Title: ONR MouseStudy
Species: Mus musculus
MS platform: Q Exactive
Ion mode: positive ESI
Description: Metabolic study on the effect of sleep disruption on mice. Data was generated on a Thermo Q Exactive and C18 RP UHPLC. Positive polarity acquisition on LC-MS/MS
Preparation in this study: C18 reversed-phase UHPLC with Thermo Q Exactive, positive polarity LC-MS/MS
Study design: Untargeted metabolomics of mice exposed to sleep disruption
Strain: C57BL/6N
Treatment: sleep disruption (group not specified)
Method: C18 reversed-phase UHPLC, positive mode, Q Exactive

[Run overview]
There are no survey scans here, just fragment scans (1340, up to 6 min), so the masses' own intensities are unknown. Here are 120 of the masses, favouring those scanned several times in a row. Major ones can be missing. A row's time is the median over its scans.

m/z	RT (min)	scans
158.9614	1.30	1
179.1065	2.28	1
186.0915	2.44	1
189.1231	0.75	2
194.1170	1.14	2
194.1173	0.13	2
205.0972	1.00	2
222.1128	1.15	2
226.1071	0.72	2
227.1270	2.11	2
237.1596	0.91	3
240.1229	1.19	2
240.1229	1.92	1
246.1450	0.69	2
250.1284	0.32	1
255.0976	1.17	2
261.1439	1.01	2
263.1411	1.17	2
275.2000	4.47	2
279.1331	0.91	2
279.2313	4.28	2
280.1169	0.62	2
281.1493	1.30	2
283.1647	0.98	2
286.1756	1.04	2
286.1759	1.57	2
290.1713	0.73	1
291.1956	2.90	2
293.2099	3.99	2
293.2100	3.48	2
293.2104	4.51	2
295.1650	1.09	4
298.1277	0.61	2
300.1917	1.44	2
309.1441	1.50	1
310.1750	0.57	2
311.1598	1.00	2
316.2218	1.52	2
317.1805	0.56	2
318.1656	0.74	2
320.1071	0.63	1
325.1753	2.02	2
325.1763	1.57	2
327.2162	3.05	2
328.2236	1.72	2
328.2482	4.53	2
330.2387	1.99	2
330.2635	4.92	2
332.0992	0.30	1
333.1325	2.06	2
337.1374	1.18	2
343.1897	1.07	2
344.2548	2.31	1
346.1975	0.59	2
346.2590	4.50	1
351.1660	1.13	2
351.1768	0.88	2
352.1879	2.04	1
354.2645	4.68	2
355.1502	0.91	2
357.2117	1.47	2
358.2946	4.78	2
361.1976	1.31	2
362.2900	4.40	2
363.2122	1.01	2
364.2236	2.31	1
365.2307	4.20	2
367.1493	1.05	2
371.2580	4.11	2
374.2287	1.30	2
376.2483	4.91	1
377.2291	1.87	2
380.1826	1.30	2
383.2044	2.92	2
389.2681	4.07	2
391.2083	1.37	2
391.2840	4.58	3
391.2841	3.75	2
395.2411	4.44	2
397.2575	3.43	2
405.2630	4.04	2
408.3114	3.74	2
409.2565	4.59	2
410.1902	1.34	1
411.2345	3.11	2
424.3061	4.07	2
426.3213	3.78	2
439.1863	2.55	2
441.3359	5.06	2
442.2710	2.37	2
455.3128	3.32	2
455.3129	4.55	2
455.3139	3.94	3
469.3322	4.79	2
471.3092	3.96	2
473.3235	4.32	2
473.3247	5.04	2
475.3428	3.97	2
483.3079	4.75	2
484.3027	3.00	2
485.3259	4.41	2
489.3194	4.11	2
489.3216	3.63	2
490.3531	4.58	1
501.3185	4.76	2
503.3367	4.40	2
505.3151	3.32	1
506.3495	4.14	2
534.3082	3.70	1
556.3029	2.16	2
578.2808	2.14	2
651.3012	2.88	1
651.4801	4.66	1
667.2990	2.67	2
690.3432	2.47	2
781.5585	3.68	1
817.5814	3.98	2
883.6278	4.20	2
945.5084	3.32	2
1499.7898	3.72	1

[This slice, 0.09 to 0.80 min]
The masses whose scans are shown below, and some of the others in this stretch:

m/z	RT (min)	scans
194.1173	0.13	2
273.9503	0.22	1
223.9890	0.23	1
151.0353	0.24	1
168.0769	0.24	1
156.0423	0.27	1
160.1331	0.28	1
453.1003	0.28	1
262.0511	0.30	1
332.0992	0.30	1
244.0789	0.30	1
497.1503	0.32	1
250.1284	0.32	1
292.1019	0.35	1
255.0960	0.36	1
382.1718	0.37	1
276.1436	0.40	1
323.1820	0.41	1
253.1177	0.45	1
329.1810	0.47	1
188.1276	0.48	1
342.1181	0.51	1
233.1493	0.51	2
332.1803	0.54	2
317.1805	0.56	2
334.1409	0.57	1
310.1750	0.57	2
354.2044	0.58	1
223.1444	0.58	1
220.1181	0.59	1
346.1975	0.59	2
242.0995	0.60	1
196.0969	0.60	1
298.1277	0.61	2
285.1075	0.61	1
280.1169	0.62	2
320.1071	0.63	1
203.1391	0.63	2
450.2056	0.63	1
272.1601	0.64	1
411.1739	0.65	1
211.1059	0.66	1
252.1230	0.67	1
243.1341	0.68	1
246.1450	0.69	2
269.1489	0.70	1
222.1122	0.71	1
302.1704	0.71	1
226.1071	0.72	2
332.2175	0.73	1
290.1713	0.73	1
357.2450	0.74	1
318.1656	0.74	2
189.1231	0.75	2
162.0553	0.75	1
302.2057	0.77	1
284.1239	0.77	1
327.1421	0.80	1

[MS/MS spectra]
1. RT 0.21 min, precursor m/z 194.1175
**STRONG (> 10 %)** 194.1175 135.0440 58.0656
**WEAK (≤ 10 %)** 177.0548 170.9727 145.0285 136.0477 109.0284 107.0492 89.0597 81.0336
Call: Tentatively (4-carboxyphenyl)methyl-trimethylazanium, C[N+](C)(C)Cc1ccc(C(=O)O)cc1 (C11H16NO2, [M]+).
Assigned peaks:
  194.1175 C11H16NO2+ (precursor)
  135.0440 C8H7O2+
  109.0284 C6H5O2+
  107.0492 C7H7O+
  58.0656 C3H8N+
Possible structures for C11H16NO2 [M]+ (probability):
  (4-carboxyphenyl)methyl-trimethylazanium, C[N+](C)(C)Cc1ccc(C(=O)O)cc1: 55%
  (3-carboxyphenyl)methyl-trimethylazanium, C[N+](C)(C)Cc1cccc(C(=O)O)c1: 6%
  other: 39%

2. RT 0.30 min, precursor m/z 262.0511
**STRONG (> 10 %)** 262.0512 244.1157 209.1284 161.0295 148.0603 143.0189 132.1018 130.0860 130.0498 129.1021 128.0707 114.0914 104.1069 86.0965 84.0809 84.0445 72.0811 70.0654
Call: By mass alone: 130.0498 C5H8NO3+, 128.0707 C6H10NO2+, 114.0914 C6H12NO+, 84.0809 C5H10N+, 84.0445 C4H6NO+, 72.0811 C4H10N+, 70.0654 C4H8N+.

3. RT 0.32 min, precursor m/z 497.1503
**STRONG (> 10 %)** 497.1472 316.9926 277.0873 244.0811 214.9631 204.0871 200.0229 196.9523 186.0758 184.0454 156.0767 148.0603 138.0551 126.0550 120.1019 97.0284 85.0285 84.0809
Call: By mass alone: 138.0551 C7H8NO2+, 126.0550 C6H8NO2+, 120.1019 C5H14NO2+, 85.0285 C4H5O2+, 84.0809 C5H10N+.

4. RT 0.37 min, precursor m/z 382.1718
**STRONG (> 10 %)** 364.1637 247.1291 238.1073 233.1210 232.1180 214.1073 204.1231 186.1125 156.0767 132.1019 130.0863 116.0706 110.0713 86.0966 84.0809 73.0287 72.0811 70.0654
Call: C15H28NO10+; most likely C15H27NO10 as [M+H]+. No structure assigned.
Assigned peaks:
  238.1073 C12H16NO4+
  232.1180 C10H18NO5+
  214.1073 C10H16NO4+
  204.1231 C9H18NO4+
  186.1125 C9H16NO3+
  132.1019 C6H14NO2+
  130.0863 C6H12NO2+
  116.0706 C5H10NO2+
  86.0966 C5H12N+
  84.0809 C5H10N+
  73.0287 C3H5O2+
  72.0811 C4H10N+
  70.0654 C4H8N+

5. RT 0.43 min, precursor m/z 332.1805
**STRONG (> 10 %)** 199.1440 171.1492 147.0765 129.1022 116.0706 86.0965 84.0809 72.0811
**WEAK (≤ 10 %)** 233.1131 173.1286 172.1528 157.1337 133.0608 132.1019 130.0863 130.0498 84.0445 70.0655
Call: C14H26N3O6+; most likely C14H25N3O6 as [M+H]+. No structure assigned.
Assigned peaks:
  233.1131 C9H17N2O5+
  199.1440 C10H19N2O2+
  173.1286 C8H17N2O2+
  171.1492 C9H19N2O+
  157.1337 C8H17N2O+
  147.0765 C5H11N2O3+
  133.0608 C4H9N2O3+
  132.1019 C6H14NO2+
  130.0863 C6H12NO2+
  130.0498 C5H8NO3+
  129.1022 C6H13N2O+
  116.0706 C5H10NO2+
  86.0965 C5H12N+
  84.0809 C5H10N+
  84.0445 C4H6NO+
  72.0811 C4H10N+
  70.0655 C4H8N+
Possible structures for C14H25N3O6 [M+H]+ (probability):
  Val-Val-Asp, CC(C)C(N)C(=O)NC(C(=O)NC(CC(=O)O)C(=O)O)C(C)C: 16%
  other: 84%

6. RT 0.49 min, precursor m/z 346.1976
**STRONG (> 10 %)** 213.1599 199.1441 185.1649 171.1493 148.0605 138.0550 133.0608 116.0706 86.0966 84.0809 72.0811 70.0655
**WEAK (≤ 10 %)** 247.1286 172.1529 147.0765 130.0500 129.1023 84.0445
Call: [M+H]+ of C15H27N3O6; a weak lead is Val-Val-Glu, CC(C)C(N)C(=O)NC(C(=O)NC(CCC(=O)O)C(=O)O)C(C)C or something close to it.
Assigned peaks:
  247.1286 C10H19N2O5+
  213.1599 C11H21N2O2+
  199.1441 C10H19N2O2+
  185.1649 C10H21N2O+
  171.1493 C9H19N2O+
  148.0605 C5H10NO4+
  147.0765 C5H11N2O3+
  138.0550 C7H8NO2+
  133.0608 C4H9N2O3+
  130.0500 C5H8NO3+
  129.1023 C6H13N2O+
  116.0706 C5H10NO2+
  86.0966 C5H12N+
  84.0809 C5H10N+
  84.0445 C4H6NO+
  72.0811 C4H10N+
  70.0655 C4H8N+
Possible structures for C15H27N3O6 [M+H]+ (probability):
  Val-Val-Glu, CC(C)C(N)C(=O)NC(C(=O)NC(CCC(=O)O)C(=O)O)C(C)C: 42%
  Val-Glu-Val, CC(C)C(N)C(=O)NC(CCC(=O)O)C(=O)NC(C(=O)O)C(C)C: 3%
  other: 55%

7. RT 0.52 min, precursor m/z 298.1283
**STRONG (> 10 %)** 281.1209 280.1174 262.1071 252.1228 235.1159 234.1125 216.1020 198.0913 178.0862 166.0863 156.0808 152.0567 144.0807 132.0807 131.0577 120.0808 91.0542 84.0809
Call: C14H20NO6+; most likely C14H19NO6 as [M+H]+. No structure assigned.
Assigned peaks:
  280.1174 C14H18NO5+
  262.1071 C14H16NO4+
  252.1228 C13H18NO4+
  234.1125 C13H16NO3+
  216.1020 C13H14NO2+
  198.0913 C13H12NO+
  178.0862 C10H12NO2+
  166.0863 C9H12NO2+
  156.0808 C11H10N+
  144.0807 C10H10N+
  132.0807 C9H10N+
  120.0808 C8H10N+
  91.0542 C7H7+
  84.0809 C5H10N+
Possible structures for C14H19NO6 [M+H]+ (probability):
  O=C(O)C(Cc1ccccc1)NCC1(O)OCC(O)C1O: 24%
  O=C(O)C(Cc1ccccc1)NCC(=O)C(O)C(O)CO: 19%
  other: 57%

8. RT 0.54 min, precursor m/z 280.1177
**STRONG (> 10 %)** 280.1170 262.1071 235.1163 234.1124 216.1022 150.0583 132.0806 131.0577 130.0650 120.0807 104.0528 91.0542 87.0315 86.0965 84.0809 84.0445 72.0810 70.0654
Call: Appears at about the same time as scan 7, and together they fit one molecule, C14H19NO6, as [M+H]+ there and [M+H-H2O]+ here. The ion is then C14H18NO5+.
Assigned peaks:
  280.1170 C14H18NO5+ (precursor)
  262.1071 C14H16NO4+
  234.1124 C13H16NO3+
  216.1022 C13H14NO2+
  132.0806 C9H10N+
  130.0650 C9H8N+
  120.0807 C8H10N+
  91.0542 C7H7+
  86.0965 C5H12N+
  84.0809 C5H10N+
  84.0445 C4H6NO+
  72.0810 C4H10N+
  70.0654 C4H8N+

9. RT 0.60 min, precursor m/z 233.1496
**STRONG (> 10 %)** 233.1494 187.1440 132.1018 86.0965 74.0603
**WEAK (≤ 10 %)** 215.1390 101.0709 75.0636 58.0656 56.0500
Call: C10H21N2O4+; most likely C10H20N2O4 as [M+H]+. No structure assigned.
Assigned peaks:
  233.1494 C10H21N2O4+ (precursor)
  215.1390 C10H19N2O3+
  187.1440 C9H19N2O2+
  132.1018 C6H14NO2+
  101.0709 C4H9N2O+
  86.0965 C5H12N+
  74.0603 C3H8NO+
  56.0500 C3H6N+

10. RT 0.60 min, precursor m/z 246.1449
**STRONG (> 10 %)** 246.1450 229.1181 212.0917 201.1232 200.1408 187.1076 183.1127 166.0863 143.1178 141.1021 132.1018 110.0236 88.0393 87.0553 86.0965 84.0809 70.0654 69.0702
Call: C10H20N3O4+; most likely C10H19N3O4 as [M+H]+. No structure assigned.
Assigned peaks:
  246.1450 C10H20N3O4+ (precursor)
  229.1181 C10H17N2O4+
  201.1232 C9H17N2O3+
  187.1076 C8H15N2O3+
  183.1127 C9H15N2O2+
  166.0863 C9H12NO2+
  143.1178 C7H15N2O+
  141.1021 C7H13N2O+
  132.1018 C6H14NO2+
  110.0236 C5H4NO2+
  88.0393 C3H6NO2+
  87.0553 C3H7N2O+
  86.0965 C5H12N+
  84.0809 C5H10N+
  70.0654 C4H8N+
  69.0702 C5H9+
Possible structures for C10H19N3O4 [M+H]+ (probability):
  Asparaginyl-Isoleucine, CCC(C)C(NC(=O)C(N)CC(N)=O)C(=O)O: 18%
  Asn-Leu, CC(C)CC(NC(=O)C(N)CC(N)=O)C(=O)O: 4%
  other: 78%

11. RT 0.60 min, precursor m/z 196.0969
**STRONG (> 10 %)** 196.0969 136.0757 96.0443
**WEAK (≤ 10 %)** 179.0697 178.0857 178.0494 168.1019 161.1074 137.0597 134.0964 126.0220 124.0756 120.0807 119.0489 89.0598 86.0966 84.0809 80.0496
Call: Composition C10H14NO3+; not identified further.
Assigned peaks:
  196.0969 C10H14NO3+ (precursor)
  179.0697 C10H11O3+
  178.0857 C10H12NO2+
  168.1019 C9H14NO2+
  137.0597 C8H9O2+
  136.0757 C8H10NO+
  134.0964 C9H12N+
  124.0756 C7H10NO+
  120.0807 C8H10N+
  119.0489 C8H7O+
  96.0443 C5H6NO+
  89.0598 C4H9O2+
  84.0809 C5H10N+
  80.0496 C5H6N+

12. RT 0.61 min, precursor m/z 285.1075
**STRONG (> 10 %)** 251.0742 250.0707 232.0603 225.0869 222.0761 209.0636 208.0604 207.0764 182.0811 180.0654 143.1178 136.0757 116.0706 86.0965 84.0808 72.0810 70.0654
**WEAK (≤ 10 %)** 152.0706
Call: Composition C12H17N2O6+; not identified further.
Assigned peaks:
  250.0707 C12H12NO5+
  232.0603 C12H10NO4+
  225.0869 C10H13N2O4+
  222.0761 C11H12NO4+
  208.0604 C10H10NO4+
  207.0764 C10H11N2O3+
  182.0811 C9H12NO3+
  180.0654 C9H10NO3+
  152.0706 C8H10NO2+
  136.0757 C8H10NO+
  116.0706 C5H10NO2+
  86.0965 C5H12N+
  84.0808 C5H10N+
  72.0810 C4H10N+
  70.0654 C4H8N+

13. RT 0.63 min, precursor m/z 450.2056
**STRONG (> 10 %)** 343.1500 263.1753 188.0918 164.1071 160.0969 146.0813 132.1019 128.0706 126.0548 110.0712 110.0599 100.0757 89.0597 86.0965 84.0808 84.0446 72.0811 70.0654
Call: By mass alone: 164.1071 C10H14NO+, 160.0969 C7H14NO3+, 146.0813 C6H12NO3+, 128.0706 C6H10NO2+, 110.0712 C5H8N3+, 89.0597 C4H9O2+, 86.0965 C5H12N+, 84.0808 C5H10N+, 84.0446 C4H6NO+, 72.0811 C4H10N+, 70.0654 C4H8N+. Candidate ion formulas, none certain: C22H32N3O5S+ 0.20.

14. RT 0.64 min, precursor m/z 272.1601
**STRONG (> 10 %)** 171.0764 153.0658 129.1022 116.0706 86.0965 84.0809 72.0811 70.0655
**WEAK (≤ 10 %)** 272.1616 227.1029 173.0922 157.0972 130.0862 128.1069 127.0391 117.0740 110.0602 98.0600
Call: C12H22N3O4+; most likely C12H21N3O4 as [M+H]+. No structure assigned.
Assigned peaks:
  272.1616 C12H22N3O4+ (precursor)
  227.1029 C10H15N2O4+
  173.0922 C7H13N2O3+
  171.0764 C7H11N2O3+
  157.0972 C7H13N2O2+
  153.0658 C7H9N2O2+
  130.0862 C6H12NO2+
  129.1022 C6H13N2O+
  128.1069 C7H14NO+
  127.0391 C6H7O3+
  116.0706 C5H10NO2+
  86.0965 C5H12N+
  84.0809 C5H10N+
  72.0811 C4H10N+
  70.0655 C4H8N+
Possible structures for C12H21N3O4 [M+H]+ (probability):
  Gly-Val-Pro, CC(C)C(NC(=O)CN)C(=O)N1CCCC1C(=O)O: 13%
  CCC(C)C(NC(N)=O)C(=O)N1CCCC1C(=O)O (in silico): 4%
  other: 83%

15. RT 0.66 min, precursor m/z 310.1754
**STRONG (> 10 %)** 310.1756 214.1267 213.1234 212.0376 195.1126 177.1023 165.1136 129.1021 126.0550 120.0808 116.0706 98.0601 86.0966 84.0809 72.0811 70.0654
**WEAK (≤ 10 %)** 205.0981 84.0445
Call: [M+H]+ of C15H23N3O4; a weak lead is Pro-Pro-Pro, O=C(O)C1CCCN1C(=O)C1CCCN1C(=O)C1CCCN1 or something close to it.
Assigned peaks:
  310.1756 C15H24N3O4+ (precursor)
  213.1234 C10H17N2O3+
  205.0981 C11H13N2O2+
  195.1126 C10H15N2O2+
  177.1023 C10H13N2O+
  129.1021 C6H13N2O+
  126.0550 C6H8NO2+
  120.0808 C8H10N+
  116.0706 C5H10NO2+
  98.0601 C5H8NO+
  86.0966 C5H12N+
  84.0809 C5H10N+
  84.0445 C4H6NO+
  72.0811 C4H10N+
  70.0654 C4H8N+

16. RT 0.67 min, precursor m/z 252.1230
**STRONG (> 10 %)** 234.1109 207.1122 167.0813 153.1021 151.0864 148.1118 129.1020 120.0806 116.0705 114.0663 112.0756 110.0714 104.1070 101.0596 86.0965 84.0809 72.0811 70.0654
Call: Best ion formula, uncertain: C13H18NO4+.
Assigned peaks:
  148.1118 C10H14N+
  120.0806 C8H10N+
  116.0705 C5H10NO2+
  112.0756 C6H10NO+
  104.1070 C5H14NO+
  101.0596 C5H9O2+
  86.0965 C5H12N+
  84.0809 C5H10N+
  72.0811 C4H10N+
  70.0654 C4H8N+

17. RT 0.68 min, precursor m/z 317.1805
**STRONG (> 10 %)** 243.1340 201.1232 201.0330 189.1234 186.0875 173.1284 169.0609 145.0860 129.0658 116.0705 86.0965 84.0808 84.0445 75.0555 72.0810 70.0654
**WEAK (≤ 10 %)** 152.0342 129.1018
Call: C13H25N4O5+; most likely C13H24N4O5 as [M+H]+. No structure assigned.
Assigned peaks:
  243.1340 C11H19N2O4+
  201.1232 C9H17N2O3+
  189.1234 C8H17N2O3+
  186.0875 C7H12N3O3+
  173.1284 C8H17N2O2+
  169.0609 C7H9N2O3+
  152.0342 C7H6NO3+
  145.0860 C7H13O3+
  129.1018 C6H13N2O+
  129.0658 C5H9N2O2+
  116.0705 C5H10NO2+
  86.0965 C5H12N+
  84.0808 C5H10N+
  84.0445 C4H6NO+
  75.0555 C2H7N2O+
  72.0810 C4H10N+
  70.0654 C4H8N+

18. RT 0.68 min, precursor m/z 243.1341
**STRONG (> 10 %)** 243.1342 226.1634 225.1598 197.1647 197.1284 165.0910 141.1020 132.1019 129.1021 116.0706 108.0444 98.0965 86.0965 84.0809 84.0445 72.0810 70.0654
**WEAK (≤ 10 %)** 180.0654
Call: Composition C11H19N2O4+; not identified further.
Assigned peaks:
  243.1342 C11H19N2O4+ (precursor)
  197.1284 C10H17N2O2+
  180.0654 C9H10NO3+
  165.0910 C10H13O2+
  141.1020 C7H13N2O+
  132.1019 C6H14NO2+
  129.1021 C6H13N2O+
  116.0706 C5H10NO2+
  108.0444 C6H6NO+
  98.0965 C6H12N+
  86.0965 C5H12N+
  84.0809 C5H10N+
  84.0445 C4H6NO+
  72.0810 C4H10N+
  70.0654 C4H8N+

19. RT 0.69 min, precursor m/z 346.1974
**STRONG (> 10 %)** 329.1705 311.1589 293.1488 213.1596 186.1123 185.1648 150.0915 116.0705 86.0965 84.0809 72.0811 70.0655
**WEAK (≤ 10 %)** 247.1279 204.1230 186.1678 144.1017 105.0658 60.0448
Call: C15H28N3O6+; most likely C15H27N3O6 as [M+H]+. No structure assigned.
Assigned peaks:
  329.1705 C15H25N2O6+
  311.1589 C15H23N2O5+
  293.1488 C15H21N2O4+
  247.1279 C10H19N2O5+
  213.1596 C11H21N2O2+
  204.1230 C9H18NO4+
  186.1123 C9H16NO3+
  185.1648 C10H21N2O+
  150.0915 C9H12NO+
  144.1017 C7H14NO2+
  116.0705 C5H10NO2+
  105.0658 C3H9N2O2+
  86.0965 C5H12N+
  84.0809 C5H10N+
  72.0811 C4H10N+
  70.0655 C4H8N+
  60.0448 C2H6NO+
Possible structures for C15H27N3O6 [M+H]+ (probability):
  Val-Leu-Asp, CC(C)CC(NC(=O)C(N)C(C)C)C(=O)NC(CC(=O)O)C(=O)O: 7%
  Val-Ile-Asp, CCC(C)C(NC(=O)C(N)C(C)C)C(=O)NC(CC(=O)O)C(=O)O: 4%
  other: 89%

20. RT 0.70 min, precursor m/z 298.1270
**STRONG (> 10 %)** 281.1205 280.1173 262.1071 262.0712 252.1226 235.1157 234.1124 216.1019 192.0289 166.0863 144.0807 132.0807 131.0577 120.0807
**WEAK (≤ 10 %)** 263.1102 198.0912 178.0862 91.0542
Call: C14H20NO6+; most likely C14H19NO6 as [M+H]+. No structure assigned. Class: Carboxylic acids and derivatives.
Assigned peaks:
  280.1173 C14H18NO5+
  262.1071 C14H16NO4+
  252.1226 C13H18NO4+
  234.1124 C13H16NO3+
  216.1019 C13H14NO2+
  198.0912 C13H12NO+
  178.0862 C10H12NO2+
  166.0863 C9H12NO2+
  144.0807 C10H10N+
  132.0807 C9H10N+
  120.0807 C8H10N+
  91.0542 C7H7+
Possible structures for C14H19NO6 [M+H]+ (probability):
  O=C(O)C(Cc1ccccc1)NCC1(O)OCC(O)C1O: 24%
  O=C(O)C(Cc1ccccc1)NCC(=O)C(O)C(O)CO: 19%
  other: 57%

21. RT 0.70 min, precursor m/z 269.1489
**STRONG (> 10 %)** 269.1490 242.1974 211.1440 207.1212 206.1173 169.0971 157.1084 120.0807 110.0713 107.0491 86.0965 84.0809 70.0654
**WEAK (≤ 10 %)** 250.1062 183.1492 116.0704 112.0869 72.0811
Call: C13H21N2O4+; most likely C13H20N2O4 as [M+H]+. No structure assigned.
Assigned peaks:
  269.1490 C13H21N2O4+ (precursor)
  211.1440 C11H19N2O2+
  206.1173 C12H16NO2+
  183.1492 C10H19N2O+
  169.0971 C8H13N2O2+
  120.0807 C8H10N+
  116.0704 C5H10NO2+
  107.0491 C7H7O+
  86.0965 C5H12N+
  84.0809 C5H10N+
  72.0811 C4H10N+
  70.0654 C4H8N+
Possible structures for C13H20N2O4 [M+H]+ (probability):
  NCCCCNC(Cc1ccc(O)c(O)c1)C(=O)O (in silico): 17%
  C#CC1CCOC1C(=O)NCCCCC(N)C(=O)O: 5%
  other: 78%

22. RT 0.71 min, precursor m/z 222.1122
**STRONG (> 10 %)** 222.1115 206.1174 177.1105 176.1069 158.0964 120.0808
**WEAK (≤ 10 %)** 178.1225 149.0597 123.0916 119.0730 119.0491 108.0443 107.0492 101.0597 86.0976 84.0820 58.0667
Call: C12H16NO3+; most likely C12H15NO3 as [M+H]+. No structure assigned.
Assigned peaks:
  222.1115 C12H16NO3+ (precursor)
  178.1225 C11H16NO+
  176.1069 C11H14NO+
  158.0964 C11H12N+
  120.0808 C8H10N+
  119.0491 C8H7O+
Possible structures for C12H15NO3 [M+H]+ (probability):
  3-phenyl-2-(propanoylamino)propanoic acid, CCC(=O)NC(Cc1ccccc1)C(=O)O: 7%
  2-(2-oxopropylamino)-3-phenylpropanoic acid, CC(=O)CNC(Cc1ccccc1)C(=O)O: 4%
  other: 89%

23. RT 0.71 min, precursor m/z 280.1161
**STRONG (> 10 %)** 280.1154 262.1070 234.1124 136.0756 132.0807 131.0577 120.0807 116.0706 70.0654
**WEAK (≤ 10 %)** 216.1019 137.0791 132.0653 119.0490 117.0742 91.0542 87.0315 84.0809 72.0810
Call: Appears at about the same time as scan 7, and together they fit one molecule, C14H19NO6, as [M+H]+ there and [M+H-H2O]+ here. So this ion is probably C14H18NO5+.
Assigned peaks:
  280.1154 C14H18NO5+ (precursor)
  262.1070 C14H16NO4+
  234.1124 C13H16NO3+
  216.1019 C13H14NO2+
  136.0756 C8H10NO+
  132.0807 C9H10N+
  132.0653 C5H10NO3+
  120.0807 C8H10N+
  119.0490 C8H7O+
  116.0706 C5H10NO2+
  91.0542 C7H7+
  84.0809 C5H10N+
  72.0810 C4H10N+
  70.0654 C4H8N+

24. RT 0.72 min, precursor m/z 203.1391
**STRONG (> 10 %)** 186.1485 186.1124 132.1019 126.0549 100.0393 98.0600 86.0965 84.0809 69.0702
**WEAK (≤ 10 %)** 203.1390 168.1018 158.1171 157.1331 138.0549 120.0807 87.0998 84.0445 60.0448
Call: C9H19N2O3+; most likely C9H18N2O3 as [M+H]+. No structure assigned.
Assigned peaks:
  203.1390 C9H19N2O3+ (precursor)
  186.1124 C9H16NO3+
  168.1018 C9H14NO2+
  158.1171 C8H16NO2+
  157.1331 C8H17N2O+
  132.1019 C6H14NO2+
  126.0549 C6H8NO2+
  120.0807 C8H10N+
  100.0393 C4H6NO2+
  98.0600 C5H8NO+
  86.0965 C5H12N+
  84.0809 C5H10N+
  84.0445 C4H6NO+
  69.0702 C5H9+
  60.0448 C2H6NO+
Possible structures for C9H18N2O3 [M+H]+ (probability):
  2-(3-aminopropanoylamino)-3-methylpentanoic acid, CCC(C)C(NC(=O)CCN)C(=O)O: 10%
  other: 90%

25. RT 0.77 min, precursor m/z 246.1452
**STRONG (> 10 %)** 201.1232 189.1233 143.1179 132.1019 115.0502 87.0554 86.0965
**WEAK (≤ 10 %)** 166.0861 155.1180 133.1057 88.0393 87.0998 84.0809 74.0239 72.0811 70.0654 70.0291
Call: Level 3: related to the [M+H]+ ion of aspartylleucine, CC(C)CC(NC(=O)C(N)CC(=O)O)C(=O)O, with +HN -O (-0.9840 Da). Formula C10H19N3O4, [M+H]+. Suggests O replaced by NH (such as acid to amide). Treat the relationship as a lead only.
Assigned peaks:
  201.1232 C9H17N2O3+
  189.1233 C8H17N2O3+
  166.0861 C9H12NO2+
  155.1180 C8H15N2O+
  143.1179 C7H15N2O+
  132.1019 C6H14NO2+
  115.0502 C4H7N2O2+
  88.0393 C3H6NO2+
  87.0554 C3H7N2O+
  86.0965 C5H12N+
  84.0809 C5H10N+
  72.0811 C4H10N+
  70.0654 C4H8N+
  70.0291 C3H4NO+

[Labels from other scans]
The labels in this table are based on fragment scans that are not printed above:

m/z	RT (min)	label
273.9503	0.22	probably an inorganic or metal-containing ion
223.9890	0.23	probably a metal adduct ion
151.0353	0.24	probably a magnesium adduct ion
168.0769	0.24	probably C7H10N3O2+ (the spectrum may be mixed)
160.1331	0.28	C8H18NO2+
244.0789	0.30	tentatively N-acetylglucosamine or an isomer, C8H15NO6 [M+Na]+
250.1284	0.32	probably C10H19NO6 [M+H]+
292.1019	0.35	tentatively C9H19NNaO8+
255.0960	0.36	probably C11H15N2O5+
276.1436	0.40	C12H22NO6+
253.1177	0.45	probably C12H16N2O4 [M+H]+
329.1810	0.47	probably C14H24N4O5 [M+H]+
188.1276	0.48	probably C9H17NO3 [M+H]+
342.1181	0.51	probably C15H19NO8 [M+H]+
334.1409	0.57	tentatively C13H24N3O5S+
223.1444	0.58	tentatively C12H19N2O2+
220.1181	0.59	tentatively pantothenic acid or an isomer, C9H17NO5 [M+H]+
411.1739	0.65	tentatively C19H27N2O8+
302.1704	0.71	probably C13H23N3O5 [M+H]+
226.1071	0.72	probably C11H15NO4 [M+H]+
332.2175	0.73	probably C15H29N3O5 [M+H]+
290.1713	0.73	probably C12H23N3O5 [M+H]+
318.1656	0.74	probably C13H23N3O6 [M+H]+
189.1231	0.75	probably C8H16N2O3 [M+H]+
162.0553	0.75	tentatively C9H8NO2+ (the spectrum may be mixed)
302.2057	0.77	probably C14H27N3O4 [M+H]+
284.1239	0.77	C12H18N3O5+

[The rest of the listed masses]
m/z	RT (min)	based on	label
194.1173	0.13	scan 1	tentatively (4-carboxyphenyl)methyl-trimethylazanium, C11H16NO2 [M]+, usually a lab contaminant
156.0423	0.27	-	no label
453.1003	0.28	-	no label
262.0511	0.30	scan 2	no label
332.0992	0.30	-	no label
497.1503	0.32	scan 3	no label
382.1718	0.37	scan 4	probably C15H27NO10 [M+H]+
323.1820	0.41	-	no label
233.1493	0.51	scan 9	probably C10H20N2O4 [M+H]+
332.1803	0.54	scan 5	probably C14H25N3O6 [M+H]+
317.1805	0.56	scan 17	probably C13H24N4O5 [M+H]+
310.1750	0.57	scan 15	tentatively Pro-Pro-Pro or an isomer, C15H23N3O4 [M+H]+
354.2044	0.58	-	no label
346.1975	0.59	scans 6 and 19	tentatively Val-Val-Glu or an isomer, C15H27N3O6 [M+H]+
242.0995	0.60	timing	probably [M+Na]+ of the molecule that gives 220.1181 (tentatively pantothenic acid or an isomer)
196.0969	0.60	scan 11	C10H14NO3+
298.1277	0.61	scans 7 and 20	probably C14H19NO6 [M+H]+
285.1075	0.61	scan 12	C12H17N2O6+
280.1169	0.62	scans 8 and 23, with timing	probably [M+H-H2O]+ of the molecule that gives 298.1277 (C14H19NO6)
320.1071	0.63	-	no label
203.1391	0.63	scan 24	probably C9H18N2O3 [M+H]+
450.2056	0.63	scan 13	no label
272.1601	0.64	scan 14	probably C12H21N3O4 [M+H]+
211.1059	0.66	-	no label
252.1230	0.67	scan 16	tentatively C13H18NO4+
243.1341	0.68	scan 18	C11H19N2O4+
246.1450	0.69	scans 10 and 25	probably C10H19N3O4 [M+H]+
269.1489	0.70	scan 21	probably C13H20N2O4 [M+H]+
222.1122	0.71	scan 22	probably C12H15NO3 [M+H]+
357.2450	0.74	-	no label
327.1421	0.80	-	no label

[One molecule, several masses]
- At 0.59 min, 2 masses probably come from one molecule, tentatively pantothenic acid or an isomer (C9H17NO5): 220.1181 [M+H]+ and 242.0995 [M+Na]+.
- At 0.61 min, 2 masses probably come from one molecule, C14H19NO6: 298.1277 [M+H]+ and 280.1169 [M+H-H2O]+.